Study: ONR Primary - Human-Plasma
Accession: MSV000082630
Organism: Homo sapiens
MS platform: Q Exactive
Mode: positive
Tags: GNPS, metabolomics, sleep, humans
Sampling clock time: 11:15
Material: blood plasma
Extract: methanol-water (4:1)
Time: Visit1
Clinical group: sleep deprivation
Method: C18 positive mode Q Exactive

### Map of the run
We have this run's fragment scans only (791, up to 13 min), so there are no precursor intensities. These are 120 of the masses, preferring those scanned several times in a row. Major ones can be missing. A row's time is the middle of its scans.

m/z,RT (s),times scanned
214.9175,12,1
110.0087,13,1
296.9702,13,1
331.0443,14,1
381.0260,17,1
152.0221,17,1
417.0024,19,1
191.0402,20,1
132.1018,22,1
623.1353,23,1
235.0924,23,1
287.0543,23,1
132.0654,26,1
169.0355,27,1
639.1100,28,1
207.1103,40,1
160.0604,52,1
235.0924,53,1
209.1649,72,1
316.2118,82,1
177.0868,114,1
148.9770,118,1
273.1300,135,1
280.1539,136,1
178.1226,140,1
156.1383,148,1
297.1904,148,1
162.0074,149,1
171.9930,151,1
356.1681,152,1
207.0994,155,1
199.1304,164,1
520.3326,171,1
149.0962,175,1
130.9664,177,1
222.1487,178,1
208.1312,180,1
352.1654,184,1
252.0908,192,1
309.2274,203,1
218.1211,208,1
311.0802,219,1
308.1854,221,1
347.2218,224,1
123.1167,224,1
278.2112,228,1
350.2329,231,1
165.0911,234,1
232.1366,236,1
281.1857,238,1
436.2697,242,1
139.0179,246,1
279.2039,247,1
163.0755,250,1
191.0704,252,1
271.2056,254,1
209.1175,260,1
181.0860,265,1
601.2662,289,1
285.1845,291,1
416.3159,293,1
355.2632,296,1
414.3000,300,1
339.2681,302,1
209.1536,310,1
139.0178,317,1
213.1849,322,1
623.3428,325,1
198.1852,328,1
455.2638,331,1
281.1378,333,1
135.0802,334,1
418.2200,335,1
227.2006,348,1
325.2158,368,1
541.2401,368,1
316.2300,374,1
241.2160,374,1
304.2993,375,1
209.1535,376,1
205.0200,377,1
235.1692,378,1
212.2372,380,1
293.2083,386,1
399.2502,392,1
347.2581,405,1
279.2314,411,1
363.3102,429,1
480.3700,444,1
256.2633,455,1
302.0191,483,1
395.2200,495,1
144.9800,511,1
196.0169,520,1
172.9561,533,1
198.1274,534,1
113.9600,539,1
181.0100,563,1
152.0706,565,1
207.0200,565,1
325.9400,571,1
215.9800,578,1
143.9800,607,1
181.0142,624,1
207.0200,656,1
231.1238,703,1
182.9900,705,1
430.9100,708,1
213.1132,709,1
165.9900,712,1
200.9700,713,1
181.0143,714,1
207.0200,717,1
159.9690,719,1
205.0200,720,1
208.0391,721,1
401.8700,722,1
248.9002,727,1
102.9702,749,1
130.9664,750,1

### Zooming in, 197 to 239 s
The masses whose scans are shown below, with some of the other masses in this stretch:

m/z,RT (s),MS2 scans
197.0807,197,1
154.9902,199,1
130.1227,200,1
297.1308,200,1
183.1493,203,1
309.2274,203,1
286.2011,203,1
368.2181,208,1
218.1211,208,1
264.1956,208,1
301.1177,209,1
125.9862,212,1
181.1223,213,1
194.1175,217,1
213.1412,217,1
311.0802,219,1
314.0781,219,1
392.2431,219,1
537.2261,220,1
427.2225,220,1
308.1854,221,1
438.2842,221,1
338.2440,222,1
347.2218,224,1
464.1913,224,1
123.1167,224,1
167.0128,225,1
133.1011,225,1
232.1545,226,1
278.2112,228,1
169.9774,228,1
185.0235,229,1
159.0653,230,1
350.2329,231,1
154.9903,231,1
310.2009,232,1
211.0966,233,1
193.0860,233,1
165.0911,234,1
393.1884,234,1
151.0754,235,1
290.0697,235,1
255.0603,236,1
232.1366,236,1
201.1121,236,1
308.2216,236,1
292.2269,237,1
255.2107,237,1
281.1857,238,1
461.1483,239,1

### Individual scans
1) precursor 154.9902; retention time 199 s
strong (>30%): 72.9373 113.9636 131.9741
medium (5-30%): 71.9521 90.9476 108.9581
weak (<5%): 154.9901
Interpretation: Likely inorganic or metal-containing ion. (p = 0.80)

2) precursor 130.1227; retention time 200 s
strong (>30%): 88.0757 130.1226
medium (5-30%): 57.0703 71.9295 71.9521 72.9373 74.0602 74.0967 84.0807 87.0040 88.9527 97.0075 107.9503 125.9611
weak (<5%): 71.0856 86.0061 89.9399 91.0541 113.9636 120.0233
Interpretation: C7H16NO+; most likely C7H15NO as [M+H]+. No structure assigned. (p = 0.94).
Peak formulas, by exact mass: 57.0703 = C4H9+ (loss of C3H7NO); 71.0856 = C5H11+ (loss of C2H5NO); 74.0602 = C3H8NO+ (loss of C4H8); 74.0967 = C4H12N+ (loss of C3H4O); 84.0807 = C5H10N+ (loss of C2H6O); 88.0757 = C4H10NO+ (loss of C3H6); 130.1226 = C7H16NO+ (precursor)
Ranked candidates for C7H15NO [M+H]+: Heptanamide, CCCCCCC(N)=O: 0.31; none of these: 0.69

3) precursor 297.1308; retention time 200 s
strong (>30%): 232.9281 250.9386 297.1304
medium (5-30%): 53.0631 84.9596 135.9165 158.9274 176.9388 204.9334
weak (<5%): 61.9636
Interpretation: Likely inorganic or metal-containing ion. (p = 0.80)

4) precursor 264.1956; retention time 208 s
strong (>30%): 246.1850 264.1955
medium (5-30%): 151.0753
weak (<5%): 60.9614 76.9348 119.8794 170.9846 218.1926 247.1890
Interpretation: Tentatively 10-(6-methyl-2-pyridinyl)decanoic acid, Cc1cccc(CCCCCCCCCC(=O)O)n1 (C16H25NO2, [M+H]+). (p = 0.52).
Peak formulas, by exact mass: 151.0753 = C9H11O2+ (loss of C7H15N); 246.1850 = C16H24NO+ (loss of H2O); 264.1955 = C16H26NO2+ (precursor)
Ranked candidates for C16H25NO2 [M+H]+: 10-(6-methyl-2-pyridinyl)decanoic acid, Cc1cccc(CCCCCCCCCC(=O)O)n1: 0.52; none of these: 0.48

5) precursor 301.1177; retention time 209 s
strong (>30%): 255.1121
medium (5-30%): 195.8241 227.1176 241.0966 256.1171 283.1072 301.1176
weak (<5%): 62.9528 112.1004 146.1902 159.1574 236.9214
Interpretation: C16H17N2O4+; most likely C16H16N2O4 as [M+H]+. No structure assigned. (p = 0.83).
Peak formulas, by exact mass: 227.1176 = C14H15N2O+ (loss of C2H2O3); 241.0966 = C14H13N2O2+ (loss of C2H4O2); 255.1121 = C15H15N2O2+ (loss of CH2O2); 283.1072 = C16H15N2O3+ (loss of H2O); 301.1176 = C16H17N2O4+ (precursor)
Ranked candidates for C16H16N2O4 [M+H]+: C=CC1=C(C)C(=CC2=C(C)C(=CCC(=O)O)C(=O)N2)NC1=O (in silico): 0.05; C=CC1=C(C)C(=O)NC1=CC1=C(C)C(=CCC(=O)O)C(=O)N1 (in silico): 0.05; none of these: 0.90

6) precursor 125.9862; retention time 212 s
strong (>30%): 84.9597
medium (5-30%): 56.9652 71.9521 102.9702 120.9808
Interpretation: Probably not a sample metabolite as such: calcium adduct ion, CaC3H4NO2+. (p = 0.65)

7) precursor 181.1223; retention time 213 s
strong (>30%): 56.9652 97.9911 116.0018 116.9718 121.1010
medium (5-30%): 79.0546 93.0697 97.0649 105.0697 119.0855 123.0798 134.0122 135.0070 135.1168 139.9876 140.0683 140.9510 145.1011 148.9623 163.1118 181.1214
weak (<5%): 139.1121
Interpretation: The ion is C11H17O2+. This ion alone may not settle the call. Much of the strong signal is not assigned to this ion.

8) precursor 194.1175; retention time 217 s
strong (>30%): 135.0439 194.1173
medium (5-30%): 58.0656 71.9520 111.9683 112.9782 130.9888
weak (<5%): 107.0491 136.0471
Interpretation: C11H16NO2+; most likely C11H16NO2 as [M]+. No structure assigned. (p = 0.81).
Peak formulas, by exact mass: 58.0656 = C3H8N+ (loss of C8H8O2); 107.0491 = C7H7O+ (loss of C4H9NO); 135.0439 = C8H7O2+ (loss of C3H9N); 194.1173 = C11H16NO2+ (precursor)
Ranked candidates for C11H16NO2 [M]+: (4-carboxyphenyl)methyl-trimethylazanium, C[N+](C)(C)Cc1ccc(C(=O)O)cc1: 0.48; (3-carboxyphenyl)methyl-trimethylazanium, C[N+](C)(C)Cc1cccc(C(=O)O)c1: 0.03; none of these: 0.49

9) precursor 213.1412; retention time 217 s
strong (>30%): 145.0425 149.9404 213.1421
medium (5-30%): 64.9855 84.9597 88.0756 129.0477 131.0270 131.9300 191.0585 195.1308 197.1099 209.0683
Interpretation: Precursor loses H2O to 195.1308.

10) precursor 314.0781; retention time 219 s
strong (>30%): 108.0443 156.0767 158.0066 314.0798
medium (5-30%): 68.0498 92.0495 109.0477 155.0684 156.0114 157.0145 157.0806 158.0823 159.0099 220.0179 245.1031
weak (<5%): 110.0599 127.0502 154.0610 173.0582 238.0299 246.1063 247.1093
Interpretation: Small ions: 156.0767 C6H10N3O2+, 108.0443 C6H6NO+, 92.0495 C6H6N+, 68.0498 C4H6N+.

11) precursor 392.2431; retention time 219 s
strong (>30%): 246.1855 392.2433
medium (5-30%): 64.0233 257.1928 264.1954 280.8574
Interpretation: Ion formula probably C22H34NO5+. (p = 0.69).
Peak formulas, by exact mass: 246.1855 = C16H24NO+ (loss of C6H10O4); 264.1954 = C16H26NO2+ (loss of C6H8O3); 392.2433 = C22H34NO5+ (precursor)

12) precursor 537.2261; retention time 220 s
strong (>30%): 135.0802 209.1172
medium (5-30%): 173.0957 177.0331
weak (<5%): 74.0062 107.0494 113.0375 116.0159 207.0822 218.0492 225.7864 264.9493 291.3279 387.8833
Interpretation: C26H37N2O8S+; most likely C26H36N2O8S as [M+H]+. No structure assigned. (p = 0.83).
Peak formulas, by exact mass: 116.0159 = C4H6NOS+; 135.0802 = C9H11O+; 173.0957 = C12H13O+; 209.1172 = C12H17O3+
Ranked candidates for C26H36N2O8S [M+H]+: CC(C)(c1ccc(OCC(O)CO)cc1)c1ccc(OCC(O)CSCC(N)C(=O)NCC(=O)O)cc1 (in silico): 0.16; none of these: 0.84

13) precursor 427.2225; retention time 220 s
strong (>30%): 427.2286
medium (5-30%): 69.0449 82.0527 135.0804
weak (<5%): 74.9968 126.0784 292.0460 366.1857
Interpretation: Formula candidates: C24H31N2O5+ 0.65. If right, neutral C24H30N2O5, [M+H]+. Under C24H31N2O5+: assigned ions: 135.0804 C9H11O+, 69.0449 C3H5N2+.

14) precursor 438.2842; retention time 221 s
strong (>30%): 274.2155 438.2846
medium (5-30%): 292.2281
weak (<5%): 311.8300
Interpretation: Ion formula probably C24H40NO6+. (p = 0.64).
Peak formulas, by exact mass: 274.2155 = C18H28NO+ (loss of C6H12O5); 438.2846 = C24H40NO6+ (precursor)

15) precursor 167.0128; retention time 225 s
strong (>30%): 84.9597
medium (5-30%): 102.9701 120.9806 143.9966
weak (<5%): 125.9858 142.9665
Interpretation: Likely inorganic or metal-containing ion. (p = 0.80)

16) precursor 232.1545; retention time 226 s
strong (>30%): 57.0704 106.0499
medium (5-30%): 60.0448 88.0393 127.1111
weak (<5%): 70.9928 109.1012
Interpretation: Putatively Ser-C8:0 (C11H21NO4, [M+H]+): N(C(=O)CCCCCCC)C(CO)C(=O)O Stereochemistry is not determined.
Peak formulas, by exact mass: 57.0704 = C4H9+ (piece *CCCC); 60.0448 = C2H6NO+ (loss of C9H16O3); 88.0393 = C3H6NO2+ (loss of C8H16O2); 106.0499 = C3H8NO3+ (loss of C8H14O); 109.1012 = C8H13+ (loss of C3H9NO4); 127.1111 = C8H15O+ (piece *C(=O)CCCCCCC)

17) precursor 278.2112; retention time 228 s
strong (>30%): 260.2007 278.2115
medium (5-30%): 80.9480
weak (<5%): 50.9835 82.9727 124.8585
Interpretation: C17H28NO2+; most likely C17H27NO2 as [M+H]+. No structure assigned.

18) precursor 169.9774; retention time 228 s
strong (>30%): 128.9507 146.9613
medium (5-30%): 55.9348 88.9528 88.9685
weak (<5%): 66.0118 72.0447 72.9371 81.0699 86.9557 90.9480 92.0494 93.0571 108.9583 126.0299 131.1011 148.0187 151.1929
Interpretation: Likely inorganic or metal-containing ion. (p = 0.80)

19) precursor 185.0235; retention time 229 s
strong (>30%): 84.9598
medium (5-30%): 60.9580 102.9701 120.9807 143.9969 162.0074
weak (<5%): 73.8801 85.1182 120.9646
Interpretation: Probably not a sample metabolite as such: calcium adduct ion, CaC5H9N2O3+. (p = 0.93)

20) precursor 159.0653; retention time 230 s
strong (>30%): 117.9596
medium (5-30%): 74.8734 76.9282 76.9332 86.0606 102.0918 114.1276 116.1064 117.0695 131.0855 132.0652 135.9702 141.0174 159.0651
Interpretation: Likely inorganic or metal-containing ion. (p = 0.80)

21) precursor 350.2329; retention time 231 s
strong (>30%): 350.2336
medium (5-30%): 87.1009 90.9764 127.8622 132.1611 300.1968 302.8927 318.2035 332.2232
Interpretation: The ion is C20H32NO4+. This scan alone may not settle the call.

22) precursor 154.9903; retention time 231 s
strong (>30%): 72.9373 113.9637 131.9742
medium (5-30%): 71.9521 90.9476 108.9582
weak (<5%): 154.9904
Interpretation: Likely inorganic or metal-containing ion. (p = 0.80)

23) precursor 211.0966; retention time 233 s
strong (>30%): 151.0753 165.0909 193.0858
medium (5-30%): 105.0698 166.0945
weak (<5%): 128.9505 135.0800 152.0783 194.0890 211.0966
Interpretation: [M+H]+ of C11H14O4; a weak lead is 3-(3,5-dimethoxyphenyl)propanoic acid, COc1cc(CCC(=O)O)cc(OC)c1 or something close to it. (p = 0.51). Class: Phenylpropanoic acids.
Peak formulas, by exact mass: 105.0698 = C8H9+ (loss of C3H6O4); 151.0753 = C9H11O2+ (loss of C2H4O2); 165.0909 = C10H13O2+ (loss of CH2O2); 193.0858 = C11H13O3+ (loss of H2O); 211.0966 = C11H15O4+ (precursor)
Ranked candidates for C11H14O4 [M+H]+: 3-(3,5-dimethoxyphenyl)propanoic acid, COc1cc(CCC(=O)O)cc(OC)c1: 0.38; none of these: 0.62

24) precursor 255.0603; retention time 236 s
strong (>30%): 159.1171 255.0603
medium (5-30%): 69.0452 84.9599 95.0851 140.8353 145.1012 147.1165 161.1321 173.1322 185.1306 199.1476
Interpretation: Elutes with scan 23, and together they fit one molecule, C11H14O4, as [M+H]+ there and [M+2Na-H]+ here. From this scan alone: Small ions: 69.0452 C3H5N2+.

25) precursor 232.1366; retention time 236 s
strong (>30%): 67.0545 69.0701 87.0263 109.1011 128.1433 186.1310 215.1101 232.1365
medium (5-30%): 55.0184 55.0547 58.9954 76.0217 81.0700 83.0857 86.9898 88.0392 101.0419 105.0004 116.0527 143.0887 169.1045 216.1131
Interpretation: [M+H]+ of C11H21NO2S, probably 2-heptyl-1,3-thiazolidine-4-carboxylic acid, CCCCCCCC1NC(C(=O)O)CS1. (p = 0.71). Class: Carboxylic acids and derivatives.
Peak formulas, by exact mass: 55.0184 = C3H3O+ (loss of C8H19NOS); 55.0547 = C4H7+ (loss of C7H15NO2S); 58.9954 = C2H3S+ (loss of C9H19NO2); 67.0545 = C5H7+ (loss of C6H15NO2S); 69.0701 = C5H9+ (loss of C6H13NO2S); 76.0217 = C2H6NS+ (loss of C9H16O2); 81.0700 = C6H9+ (loss of C5H13NO2S); 83.0857 = C6H11+ (loss of C5H11NO2S); 86.9898 = C3H3OS+ (loss of C8H19NO); 87.0263 = C4H7S+ (loss of C7H15NO2); 88.0392 = C3H6NO2+ (loss of C8H16S); 101.0419 = C5H9S+ (loss of C6H13NO2); 105.0004 = C3H5O2S+ (loss of C8H17N); 109.1011 = C8H13+ (loss of C3H9NO2S); 116.0527 = C5H10NS+ (loss of C6H12O2); 128.1433 = C8H18N+ (loss of C3H4O2S); 143.0887 = C8H15S+ (loss of C3H7NO2); 169.1045 = C10H17S+ (loss of CH5NO2); 186.1310 = C10H20NS+ (loss of CH2O2); 215.1101 = C11H19O2S+ (loss of NH3); 232.1365 = C11H22NO2S+ (precursor)
Ranked candidates for C11H21NO2S [M+H]+: 2-heptyl-1,3-thiazolidine-4-carboxylic acid, CCCCCCCC1NC(C(=O)O)CS1: 0.71; 2-heptan-3-yl-1,3-thiazolidine-4-carboxylic acid, CCCCC(CC)C1NC(C(=O)O)CS1: 0.03; none of these: 0.26

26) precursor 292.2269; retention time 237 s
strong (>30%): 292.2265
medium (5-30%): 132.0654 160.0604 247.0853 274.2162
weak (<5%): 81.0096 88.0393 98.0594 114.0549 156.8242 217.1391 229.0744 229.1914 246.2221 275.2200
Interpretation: Ion formula probably C18H30NO2+.

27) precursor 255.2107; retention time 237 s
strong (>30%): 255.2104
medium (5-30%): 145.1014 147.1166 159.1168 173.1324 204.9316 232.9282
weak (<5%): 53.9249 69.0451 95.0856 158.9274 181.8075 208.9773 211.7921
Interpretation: The ion is C19H27+. This scan alone may not settle the call. (p = 0.98).
Peak formulas, by exact mass: 95.0856 = C7H11+ (loss of C12H16); 145.1014 = C11H13+ (loss of C8H14); 147.1166 = C11H15+ (loss of C8H12); 159.1168 = C12H15+ (loss of C7H12); 173.1324 = C13H17+ (loss of C6H10); 255.2104 = C19H27+ (precursor)
Ranked candidates for C19H30O2 [M+H-2H2O]+: CC12CCC3C(CCC4CC(O)CCC43C)C1=CCC2O: 0.06; CC12C=CCC1C1C(O)CC3CC(O)CCC3(C)C1CC2: 0.05; none of these: 0.89

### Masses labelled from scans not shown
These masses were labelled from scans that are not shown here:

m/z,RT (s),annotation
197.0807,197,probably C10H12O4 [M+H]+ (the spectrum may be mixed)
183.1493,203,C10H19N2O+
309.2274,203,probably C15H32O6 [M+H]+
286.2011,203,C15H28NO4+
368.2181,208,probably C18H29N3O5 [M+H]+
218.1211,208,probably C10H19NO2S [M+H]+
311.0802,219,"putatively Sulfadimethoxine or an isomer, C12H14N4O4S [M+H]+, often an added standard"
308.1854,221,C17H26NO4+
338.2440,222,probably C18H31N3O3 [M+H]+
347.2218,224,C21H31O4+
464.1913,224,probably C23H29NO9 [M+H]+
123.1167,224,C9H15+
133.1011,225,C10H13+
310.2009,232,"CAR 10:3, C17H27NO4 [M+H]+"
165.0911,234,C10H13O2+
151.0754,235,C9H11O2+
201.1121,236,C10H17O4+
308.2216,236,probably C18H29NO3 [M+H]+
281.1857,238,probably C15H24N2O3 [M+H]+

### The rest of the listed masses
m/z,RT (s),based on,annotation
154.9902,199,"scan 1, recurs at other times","probably an inorganic or metal-containing ion (perhaps background, or a peak's tail)"
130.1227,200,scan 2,probably C7H15NO [M+H]+
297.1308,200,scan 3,probably an inorganic or metal-containing ion
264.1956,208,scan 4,"tentatively 10-(6-methyl-2-pyridinyl)decanoic acid, C16H25NO2 [M+H]+"
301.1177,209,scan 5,probably C16H16N2O4 [M+H]+
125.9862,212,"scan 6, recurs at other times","probably a calcium adduct ion (perhaps background, or a peak's tail)"
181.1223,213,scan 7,probably C11H17O2+ (the spectrum may be mixed)
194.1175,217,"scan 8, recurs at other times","probably C11H16NO2 [M]+ (perhaps background, or a peak's tail)"
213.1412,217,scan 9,no label
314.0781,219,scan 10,no label
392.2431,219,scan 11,tentatively C22H34NO5+
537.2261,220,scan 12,probably C26H36N2O8S [M+H]+
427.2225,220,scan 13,no label
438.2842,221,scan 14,tentatively C24H40NO6+
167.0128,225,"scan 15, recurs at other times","probably an inorganic or metal-containing ion (perhaps background, or a peak's tail)"
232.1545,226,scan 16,"putatively Ser-C8:0, C11H21NO4 [M+H]+"
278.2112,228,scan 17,probably C17H27NO2 [M+H]+
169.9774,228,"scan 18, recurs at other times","probably an inorganic or metal-containing ion (perhaps background, or a peak's tail)"
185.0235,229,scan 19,probably a calcium adduct ion
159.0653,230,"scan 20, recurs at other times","probably an inorganic or metal-containing ion (perhaps background, or a peak's tail)"
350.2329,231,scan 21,probably C20H32NO4+
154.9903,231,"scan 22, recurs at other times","probably an inorganic or metal-containing ion (perhaps background, or a peak's tail)"
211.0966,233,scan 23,"tentatively 3-(3,5-dimethoxyphenyl)propanoic acid or an isomer, C11H14O4 [M+H]+"
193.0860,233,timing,"probably [M+H-H2O]+ of the molecule that gives 211.0966 (tentatively 3-(3,5-dimethoxyphenyl)propanoic acid or an isomer)"
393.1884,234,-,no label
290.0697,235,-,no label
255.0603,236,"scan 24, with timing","probably [M+2Na-H]+ of the molecule that gives 211.0966 (tentatively 3-(3,5-dimethoxyphenyl)propanoic acid or an isomer)"
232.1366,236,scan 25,"likely 2-heptyl-1,3-thiazolidine-4-carboxylic acid, C11H21NO2S [M+H]+"
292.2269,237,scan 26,tentatively C18H30NO2+
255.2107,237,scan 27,probably C19H27+
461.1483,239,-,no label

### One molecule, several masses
- At 233 s, 3 masses probably come from one molecule, tentatively 3-(3,5-dimethoxyphenyl)propanoic acid or an isomer (C11H14O4): 211.0966 [M+H]+, 193.0860 [M+H-H2O]+ and 255.0603 [M+2Na-H]+.